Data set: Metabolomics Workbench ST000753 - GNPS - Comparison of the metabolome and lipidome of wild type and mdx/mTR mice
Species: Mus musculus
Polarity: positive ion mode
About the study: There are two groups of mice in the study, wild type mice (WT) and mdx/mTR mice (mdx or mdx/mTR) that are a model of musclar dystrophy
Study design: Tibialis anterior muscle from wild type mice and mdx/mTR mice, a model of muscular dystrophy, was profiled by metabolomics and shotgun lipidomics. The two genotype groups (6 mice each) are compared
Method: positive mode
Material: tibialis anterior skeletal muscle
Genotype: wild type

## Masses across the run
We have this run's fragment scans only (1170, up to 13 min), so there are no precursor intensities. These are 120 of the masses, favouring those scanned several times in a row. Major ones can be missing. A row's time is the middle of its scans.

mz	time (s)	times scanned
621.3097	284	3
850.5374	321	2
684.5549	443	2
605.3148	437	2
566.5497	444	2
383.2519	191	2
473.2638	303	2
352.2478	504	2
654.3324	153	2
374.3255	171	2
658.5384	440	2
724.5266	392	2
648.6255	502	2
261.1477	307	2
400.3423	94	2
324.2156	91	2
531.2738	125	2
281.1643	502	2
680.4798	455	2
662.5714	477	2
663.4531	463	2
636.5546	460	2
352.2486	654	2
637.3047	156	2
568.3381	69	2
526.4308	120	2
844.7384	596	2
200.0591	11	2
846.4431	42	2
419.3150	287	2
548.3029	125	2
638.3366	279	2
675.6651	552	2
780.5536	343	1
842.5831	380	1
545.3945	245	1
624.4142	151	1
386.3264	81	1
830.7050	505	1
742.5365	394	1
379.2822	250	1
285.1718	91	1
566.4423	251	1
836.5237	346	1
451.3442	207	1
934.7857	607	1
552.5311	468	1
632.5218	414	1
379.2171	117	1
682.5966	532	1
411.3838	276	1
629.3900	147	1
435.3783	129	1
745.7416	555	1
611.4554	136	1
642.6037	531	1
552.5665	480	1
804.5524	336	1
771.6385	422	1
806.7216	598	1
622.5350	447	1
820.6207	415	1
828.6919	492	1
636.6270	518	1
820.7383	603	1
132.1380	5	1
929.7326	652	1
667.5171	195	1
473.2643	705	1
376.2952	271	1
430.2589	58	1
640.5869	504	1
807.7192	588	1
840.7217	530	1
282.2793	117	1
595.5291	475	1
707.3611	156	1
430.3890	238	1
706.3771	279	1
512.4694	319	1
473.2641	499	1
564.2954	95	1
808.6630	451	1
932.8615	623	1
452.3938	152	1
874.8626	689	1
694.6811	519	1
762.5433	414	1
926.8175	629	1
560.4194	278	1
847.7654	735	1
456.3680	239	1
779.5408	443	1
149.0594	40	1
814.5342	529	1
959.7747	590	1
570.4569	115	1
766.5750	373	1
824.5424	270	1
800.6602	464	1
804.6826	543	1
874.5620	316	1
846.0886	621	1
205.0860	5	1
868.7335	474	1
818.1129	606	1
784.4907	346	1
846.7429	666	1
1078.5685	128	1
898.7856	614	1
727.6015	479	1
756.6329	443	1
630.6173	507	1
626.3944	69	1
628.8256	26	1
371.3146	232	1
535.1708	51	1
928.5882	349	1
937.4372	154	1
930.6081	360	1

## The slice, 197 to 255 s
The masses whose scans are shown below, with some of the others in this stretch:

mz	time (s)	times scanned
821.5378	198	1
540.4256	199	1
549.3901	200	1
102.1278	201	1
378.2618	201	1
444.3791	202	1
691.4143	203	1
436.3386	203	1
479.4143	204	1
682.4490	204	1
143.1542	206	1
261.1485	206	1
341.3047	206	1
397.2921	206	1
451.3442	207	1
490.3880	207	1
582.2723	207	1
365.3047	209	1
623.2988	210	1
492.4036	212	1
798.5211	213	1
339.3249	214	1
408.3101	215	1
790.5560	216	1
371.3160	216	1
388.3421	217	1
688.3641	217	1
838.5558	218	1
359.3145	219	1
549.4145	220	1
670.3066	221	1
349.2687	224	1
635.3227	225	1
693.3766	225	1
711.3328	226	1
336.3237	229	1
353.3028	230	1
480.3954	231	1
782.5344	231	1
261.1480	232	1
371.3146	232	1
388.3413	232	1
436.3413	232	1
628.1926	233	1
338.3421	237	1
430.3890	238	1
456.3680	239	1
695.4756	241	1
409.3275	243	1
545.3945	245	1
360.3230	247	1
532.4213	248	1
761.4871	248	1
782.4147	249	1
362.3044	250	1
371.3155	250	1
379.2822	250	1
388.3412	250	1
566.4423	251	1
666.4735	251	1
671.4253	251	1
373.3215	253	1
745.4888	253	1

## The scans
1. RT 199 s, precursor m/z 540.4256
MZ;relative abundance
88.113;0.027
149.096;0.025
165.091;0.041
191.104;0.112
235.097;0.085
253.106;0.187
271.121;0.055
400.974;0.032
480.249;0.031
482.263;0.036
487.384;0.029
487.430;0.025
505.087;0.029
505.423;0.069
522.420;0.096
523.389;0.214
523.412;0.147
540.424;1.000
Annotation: Tentative composition C31H58NO6+.

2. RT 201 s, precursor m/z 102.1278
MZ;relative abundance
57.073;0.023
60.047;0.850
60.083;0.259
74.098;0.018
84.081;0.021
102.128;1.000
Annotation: Tentative composition C6H16N+.

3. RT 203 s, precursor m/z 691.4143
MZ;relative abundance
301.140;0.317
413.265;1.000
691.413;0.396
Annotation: Tentative composition C40H60NaO8+. A better scan would help confirm this.
Peak formulas, by exact mass: 691.413: precursor; 413.265: C24H38NaO4+; 301.140: C16H22NaO4+

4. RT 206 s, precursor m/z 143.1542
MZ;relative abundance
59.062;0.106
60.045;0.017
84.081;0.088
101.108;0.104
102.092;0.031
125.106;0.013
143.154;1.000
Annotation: Ion C8H19N2+, likely [M+H]+ of C8H18N2; structure open. Likely class: Organonitrogen compounds.
Possible structures for C8H18N2 [M+H]+ (probability): N,N'-di(propan-2-yl)ethene-1,2-diamine, CC(C)NC=CNC(C)C: 6%; N,N'-di(propan-2-yl)ethanimidamide, CC(=NC(C)C)NC(C)C: 6%; not listed: 88%
Peak formulas, by exact mass: 143.154: precursor; 101.108: C5H13N2+; 84.081: C5H10N+

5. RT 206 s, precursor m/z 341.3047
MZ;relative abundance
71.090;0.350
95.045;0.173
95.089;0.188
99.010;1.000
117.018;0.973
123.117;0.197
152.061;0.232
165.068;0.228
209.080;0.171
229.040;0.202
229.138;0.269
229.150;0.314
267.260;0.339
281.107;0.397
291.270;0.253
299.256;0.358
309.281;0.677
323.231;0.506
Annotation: Tentative composition C21H41O3+.

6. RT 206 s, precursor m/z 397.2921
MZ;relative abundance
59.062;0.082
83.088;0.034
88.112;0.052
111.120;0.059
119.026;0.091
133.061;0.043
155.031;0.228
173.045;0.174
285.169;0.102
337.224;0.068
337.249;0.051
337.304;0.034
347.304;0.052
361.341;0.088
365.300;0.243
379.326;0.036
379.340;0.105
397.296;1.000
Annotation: Fragments with one fitting formula: 88.112 C5H14N+.

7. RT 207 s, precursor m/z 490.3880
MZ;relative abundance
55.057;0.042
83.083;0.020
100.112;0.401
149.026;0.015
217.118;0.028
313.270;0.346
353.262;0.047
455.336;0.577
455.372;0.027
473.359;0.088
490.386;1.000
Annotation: Ion C30H52NO4+, likely [M+H]+ of C30H51NO4; structure open.

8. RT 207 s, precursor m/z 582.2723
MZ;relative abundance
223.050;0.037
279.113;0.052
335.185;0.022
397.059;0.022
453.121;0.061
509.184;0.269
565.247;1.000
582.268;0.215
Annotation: Tentative composition C29H46NO7P2+.
Peak formulas, by exact mass: 582.268: precursor; 565.247: C29H43O7P2+; 509.184: C25H35O7P2+; 453.121: C21H27O7P2+

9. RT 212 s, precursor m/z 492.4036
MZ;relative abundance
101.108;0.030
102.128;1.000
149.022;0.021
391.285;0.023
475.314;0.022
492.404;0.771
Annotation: Tentative composition C30H54NO4+.

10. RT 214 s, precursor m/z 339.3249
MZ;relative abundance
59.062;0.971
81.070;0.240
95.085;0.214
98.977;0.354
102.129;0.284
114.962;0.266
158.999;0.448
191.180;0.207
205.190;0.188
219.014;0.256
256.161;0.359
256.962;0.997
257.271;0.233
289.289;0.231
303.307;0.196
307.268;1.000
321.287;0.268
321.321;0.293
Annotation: Fragments with one fitting formula: 95.085 C7H11+, 81.070 C6H9+.

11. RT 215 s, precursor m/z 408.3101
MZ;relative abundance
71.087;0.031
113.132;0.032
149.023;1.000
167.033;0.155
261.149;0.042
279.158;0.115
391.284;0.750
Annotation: Ion C24H42NO4+, likely [M+NH4]+ of C24H38O4; structure open. Likely class: Benzene and substituted derivatives.
Peak formulas, by exact mass: 391.284: C24H39O4+; 279.158: C16H23O4+; 167.033: C8H7O4+; 149.023: C8H5O3+

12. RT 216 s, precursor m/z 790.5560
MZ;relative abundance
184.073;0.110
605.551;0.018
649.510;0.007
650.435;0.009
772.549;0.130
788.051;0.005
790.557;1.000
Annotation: Tentative composition C42H81NO10P+. Likely class: Glycerophospholipids.
Peak formulas, by exact mass: 790.557: precursor; 772.549: C42H79NO9P+; 650.435: C33H65NO9P+; 605.551: C39H73O4+; 184.073: C5H15NO4P+

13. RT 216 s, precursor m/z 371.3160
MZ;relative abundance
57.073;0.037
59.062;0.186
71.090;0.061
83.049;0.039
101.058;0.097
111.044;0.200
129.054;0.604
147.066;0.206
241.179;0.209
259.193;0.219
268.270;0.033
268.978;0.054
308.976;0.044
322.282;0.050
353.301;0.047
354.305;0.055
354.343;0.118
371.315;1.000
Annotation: Ion C22H43O4+, likely [M+H]+ of C22H42O4; structure open. A better scan would help confirm this.
Possible structures for C22H42O4 [M+H]+ (probability): Di(2-ethylhexyl) adipate, CCCCC(CC)COC(=O)CCCCC(=O)OCC(CC)CCCC: 29%; Dioctyl adipate, CCCCCCCCOC(=O)CCCCC(=O)OCCCCCCCC: 10%; not listed: 61%
Peak formulas, by exact mass: 371.315: precursor; 241.179: C14H25O3+; 147.066: C6H11O4+; 129.054: C6H9O3+; 111.044: C6H7O2+; 83.049: C5H7O+

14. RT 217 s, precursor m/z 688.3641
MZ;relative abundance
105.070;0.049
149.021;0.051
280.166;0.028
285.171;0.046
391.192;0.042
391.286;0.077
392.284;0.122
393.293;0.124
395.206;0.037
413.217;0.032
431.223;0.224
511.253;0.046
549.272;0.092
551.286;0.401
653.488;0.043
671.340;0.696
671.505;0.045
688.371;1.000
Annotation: Fragments with one fitting formula: 105.070 C8H9+.

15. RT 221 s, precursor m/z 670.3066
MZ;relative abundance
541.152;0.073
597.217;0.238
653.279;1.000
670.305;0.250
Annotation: Formula candidates: C32H48NO14+, score 0.80; C45H40N3O3+, score 0.14. The first would be C32H44O14 as [M+NH4]+. Under C32H48NO14+: assigned ions: 653.279 C32H45O14+, 597.217 C28H37O14+, 541.152 C24H29O14+. Precursor loses NH3 to 653.279.

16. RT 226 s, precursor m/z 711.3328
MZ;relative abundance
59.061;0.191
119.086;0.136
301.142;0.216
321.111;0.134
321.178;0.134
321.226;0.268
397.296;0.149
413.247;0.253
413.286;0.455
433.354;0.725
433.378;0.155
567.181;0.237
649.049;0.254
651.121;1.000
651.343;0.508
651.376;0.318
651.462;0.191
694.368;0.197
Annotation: Fragments with one fitting formula: 119.086 C9H11+, 59.061 C2H7N2+.

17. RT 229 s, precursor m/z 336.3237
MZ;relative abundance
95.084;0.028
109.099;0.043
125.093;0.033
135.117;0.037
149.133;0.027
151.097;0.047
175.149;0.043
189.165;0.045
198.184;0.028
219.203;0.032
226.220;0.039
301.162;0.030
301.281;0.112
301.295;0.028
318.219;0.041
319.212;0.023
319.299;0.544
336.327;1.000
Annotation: Tentative composition C22H42NO+. A better scan would help confirm this.
Peak formulas, by exact mass: 336.327: precursor; 319.299: C22H39O+; 198.184: C12H24NO+; 175.149: C13H19+; 149.133: C11H17+; 135.117: C10H15+

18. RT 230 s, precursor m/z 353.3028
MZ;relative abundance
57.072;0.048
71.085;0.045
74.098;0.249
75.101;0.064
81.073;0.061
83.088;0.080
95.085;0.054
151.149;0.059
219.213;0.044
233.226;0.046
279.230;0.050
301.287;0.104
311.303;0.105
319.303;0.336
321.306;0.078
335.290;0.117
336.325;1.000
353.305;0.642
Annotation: Fragments with one fitting formula: 151.149 C11H19+, 95.085 C7H11+.

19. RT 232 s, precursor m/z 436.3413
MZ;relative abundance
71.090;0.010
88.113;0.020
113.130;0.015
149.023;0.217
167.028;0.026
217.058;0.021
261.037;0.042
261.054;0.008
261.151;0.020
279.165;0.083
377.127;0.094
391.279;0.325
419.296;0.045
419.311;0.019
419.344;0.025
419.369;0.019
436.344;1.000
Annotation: The ion is C26H46NO4+. A better scan would help confirm this.

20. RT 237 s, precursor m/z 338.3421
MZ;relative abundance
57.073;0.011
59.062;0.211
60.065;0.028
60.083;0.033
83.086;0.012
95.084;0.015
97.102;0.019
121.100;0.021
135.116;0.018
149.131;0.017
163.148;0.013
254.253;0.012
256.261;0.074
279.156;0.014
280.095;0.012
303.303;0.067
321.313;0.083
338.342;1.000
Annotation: The ion is C22H44NO+. A better scan would help confirm this.

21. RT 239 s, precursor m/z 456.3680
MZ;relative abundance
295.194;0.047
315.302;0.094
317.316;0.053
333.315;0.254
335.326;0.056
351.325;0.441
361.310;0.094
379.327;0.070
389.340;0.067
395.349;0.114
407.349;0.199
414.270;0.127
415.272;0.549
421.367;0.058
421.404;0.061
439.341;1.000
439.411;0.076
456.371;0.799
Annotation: Ion C26H50NO5+, likely [M+NH4]+ of C26H46O5; structure open.
Possible structures for C26H46O5 [M+NH4]+ (probability): CCCCCCCCCCCCCCCCCC=C1CC(CO)(COC(C)=O)OC1=O: 23%; not listed: 77%
Peak formulas, by exact mass: 456.371: precursor; 439.341: C26H47O5+; 395.349: C25H47O3+; 361.310: C24H41O2+; 351.325: C23H43O2+; 333.315: C23H41O+

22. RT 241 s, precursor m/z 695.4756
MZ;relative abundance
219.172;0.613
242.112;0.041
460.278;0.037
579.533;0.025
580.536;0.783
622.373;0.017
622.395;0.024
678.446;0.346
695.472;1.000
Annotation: Tentative composition C40H63N4O6+.
Peak formulas, by exact mass: 695.472: precursor; 678.446: C40H60N3O6+; 460.278: C25H38N3O5+; 242.112: C10H16N3O4+; 219.172: C13H21N3+•

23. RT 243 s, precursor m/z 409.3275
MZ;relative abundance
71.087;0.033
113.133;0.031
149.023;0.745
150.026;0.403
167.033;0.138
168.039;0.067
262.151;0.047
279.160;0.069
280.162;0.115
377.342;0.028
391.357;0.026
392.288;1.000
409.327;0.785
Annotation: Tentative composition C23H46NaO4+. This ion alone may not settle the call.

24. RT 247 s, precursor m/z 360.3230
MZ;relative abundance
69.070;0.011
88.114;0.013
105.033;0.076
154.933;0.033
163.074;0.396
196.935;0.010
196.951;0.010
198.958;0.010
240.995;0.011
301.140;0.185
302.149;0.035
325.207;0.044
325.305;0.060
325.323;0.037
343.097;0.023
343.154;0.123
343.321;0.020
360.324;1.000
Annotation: Tentative composition C22H43NNaO+. This ion alone may not settle the call.

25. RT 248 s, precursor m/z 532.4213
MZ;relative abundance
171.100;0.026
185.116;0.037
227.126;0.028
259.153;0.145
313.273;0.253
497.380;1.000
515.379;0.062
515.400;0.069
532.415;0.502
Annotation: Formula candidates: C29H58NO7+, score 0.72. Under C29H58NO7+: fragments: 497.380 C29H53O6+, 313.273 C19H37O3+, 259.153 C13H23O5+.

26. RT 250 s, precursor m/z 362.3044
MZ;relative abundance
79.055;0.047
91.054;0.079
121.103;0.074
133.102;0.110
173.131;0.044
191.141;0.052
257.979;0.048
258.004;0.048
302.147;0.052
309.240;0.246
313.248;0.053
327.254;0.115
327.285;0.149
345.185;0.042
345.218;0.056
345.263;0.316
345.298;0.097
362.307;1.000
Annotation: Tentative composition C23H40NO2+.

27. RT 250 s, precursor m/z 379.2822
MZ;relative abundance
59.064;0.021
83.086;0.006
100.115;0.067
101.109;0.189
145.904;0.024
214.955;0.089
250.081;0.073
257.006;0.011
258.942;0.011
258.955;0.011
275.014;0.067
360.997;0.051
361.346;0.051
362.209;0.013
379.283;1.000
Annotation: Tentative composition C21H40NaO4+. This ion alone may not settle the call.

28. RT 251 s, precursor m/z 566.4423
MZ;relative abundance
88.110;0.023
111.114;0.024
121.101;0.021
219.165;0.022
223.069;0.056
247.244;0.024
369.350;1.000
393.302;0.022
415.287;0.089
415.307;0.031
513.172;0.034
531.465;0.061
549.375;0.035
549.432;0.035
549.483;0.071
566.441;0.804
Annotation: Tentatively cholesteryl galactoside, CC(C)CCCC(C)C1CCC2C3CC=C4CC(OC5OC(CO)C(O)C(O)C5O)CCC4(C)C3CCC12C or a related isomer (C33H56O6, [M+NH4]+). Likely class: Steroids and steroid derivatives. A better scan would help confirm this.
Peak formulas, by exact mass: 566.441: precursor; 369.350: C27H45+

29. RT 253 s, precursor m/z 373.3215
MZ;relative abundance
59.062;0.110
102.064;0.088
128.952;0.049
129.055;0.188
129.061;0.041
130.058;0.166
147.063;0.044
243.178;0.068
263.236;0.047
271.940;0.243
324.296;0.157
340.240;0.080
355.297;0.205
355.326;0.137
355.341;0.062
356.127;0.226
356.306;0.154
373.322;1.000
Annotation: Tentative composition C22H43O4+. The selected precursor is its M+2 isotope peak.

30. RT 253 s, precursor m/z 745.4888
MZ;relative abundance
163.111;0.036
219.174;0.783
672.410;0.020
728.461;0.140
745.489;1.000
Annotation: [M+NH4]+ of C44H61N3O6; best candidate, uncertain: CC(C)(C)c1cc(Cn2c(=O)n(Cc3cc(C(C)(C)C)c(O)c(C(C)(C)C)c3)c(=O)n(Cc3cc(C(C)(C)C)c(O)c(C(C)(C)C)c3)c2=O)ccc1O. Likely class: Benzene and substituted derivatives.
Possible structures for C44H61N3O6 [M+NH4]+ (probability): CC(C)(C)c1cc(Cn2c(=O)n(Cc3cc(C(C)(C)C)c(O)c(C(C)(C)C)c3)c(=O)n(Cc3cc(C(C)(C)C)c(O)c(C(C)(C)C)c3)c2=O)ccc1O: 67%; not listed: 33%
Peak formulas, by exact mass: 745.489: precursor; 728.461: C44H62N3O6+; 219.174: C15H23O+; 163.111: C11H15O+

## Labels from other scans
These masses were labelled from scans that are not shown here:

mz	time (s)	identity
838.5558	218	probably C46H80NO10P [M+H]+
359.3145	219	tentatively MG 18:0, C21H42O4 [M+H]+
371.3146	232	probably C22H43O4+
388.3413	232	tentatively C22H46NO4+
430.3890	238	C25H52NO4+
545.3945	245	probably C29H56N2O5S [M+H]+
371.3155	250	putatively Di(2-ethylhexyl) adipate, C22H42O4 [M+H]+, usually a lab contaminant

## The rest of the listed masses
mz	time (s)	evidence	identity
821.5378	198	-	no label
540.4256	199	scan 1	tentatively C31H58NO6+
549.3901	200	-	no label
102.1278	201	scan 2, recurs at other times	tentatively C6H16N+ (perhaps background, or a peak's tail)
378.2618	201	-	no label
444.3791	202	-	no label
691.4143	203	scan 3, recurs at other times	tentatively C40H60NaO8+ (perhaps background, or a peak's tail)
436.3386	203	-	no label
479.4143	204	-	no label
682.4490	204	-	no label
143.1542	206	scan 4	probably C8H18N2 [M+H]+
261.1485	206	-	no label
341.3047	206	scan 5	tentatively C21H41O3+
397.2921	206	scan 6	no label
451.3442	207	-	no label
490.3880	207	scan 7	probably C30H51NO4 [M+H]+
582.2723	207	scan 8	tentatively C29H46NO7P2+
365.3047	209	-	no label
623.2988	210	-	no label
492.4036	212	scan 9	tentatively C30H54NO4+
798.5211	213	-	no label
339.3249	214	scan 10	no label
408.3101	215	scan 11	probably C24H38O4 [M+NH4]+
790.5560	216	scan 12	tentatively C42H81NO10P+
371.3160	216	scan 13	probably C22H42O4 [M+H]+
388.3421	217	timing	probably [M+NH4]+ of the molecule that gives 371.3160 (C22H42O4)
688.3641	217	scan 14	no label
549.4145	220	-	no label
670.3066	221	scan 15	no label
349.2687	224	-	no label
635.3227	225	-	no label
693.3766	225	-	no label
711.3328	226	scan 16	no label
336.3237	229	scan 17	tentatively C22H42NO+
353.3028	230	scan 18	no label
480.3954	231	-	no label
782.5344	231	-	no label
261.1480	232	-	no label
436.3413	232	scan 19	probably C26H46NO4+
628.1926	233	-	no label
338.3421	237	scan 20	probably C22H44NO+
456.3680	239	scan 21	probably C26H46O5 [M+NH4]+
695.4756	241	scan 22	tentatively C40H63N4O6+
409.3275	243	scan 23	tentatively C23H46NaO4+
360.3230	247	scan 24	tentatively C22H43NNaO+
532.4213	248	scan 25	no label
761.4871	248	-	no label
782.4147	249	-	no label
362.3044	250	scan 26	tentatively C23H40NO2+
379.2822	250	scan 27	tentatively C21H40NaO4+
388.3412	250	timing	probably [M+NH4]+ of the molecule that gives 371.3155 (putatively Di(2-ethylhexyl) adipate), usually a lab contaminant
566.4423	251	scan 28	tentatively cholesteryl galactoside or an isomer, C33H56O6 [M+NH4]+
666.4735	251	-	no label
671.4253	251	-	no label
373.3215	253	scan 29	perhaps an isotope peak of C22H43O4+
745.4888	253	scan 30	tentatively CC(C)(C)c1cc(Cn2c(=O)n(Cc3cc(C(C)(C)C)c(O)c(C(C)(C)C)c3)c(=O)n(Cc3cc(C(C)(C)C)c(O)c(C(C)(C)C)c3)c2=O)ccc1O, C44H61N3O6 [M+NH4]+, usually a lab contaminant

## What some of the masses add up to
- At 216 s, 2 masses probably come from one molecule, C22H42O4: 371.3160 [M+H]+ and 388.3421 [M+NH4]+.
- At 250 s, 2 masses probably come from one molecule, putatively Di(2-ethylhexyl) adipate (C22H42O4), usually a lab contaminant: 371.3155 [M+H]+ and 388.3412 [M+NH4]+.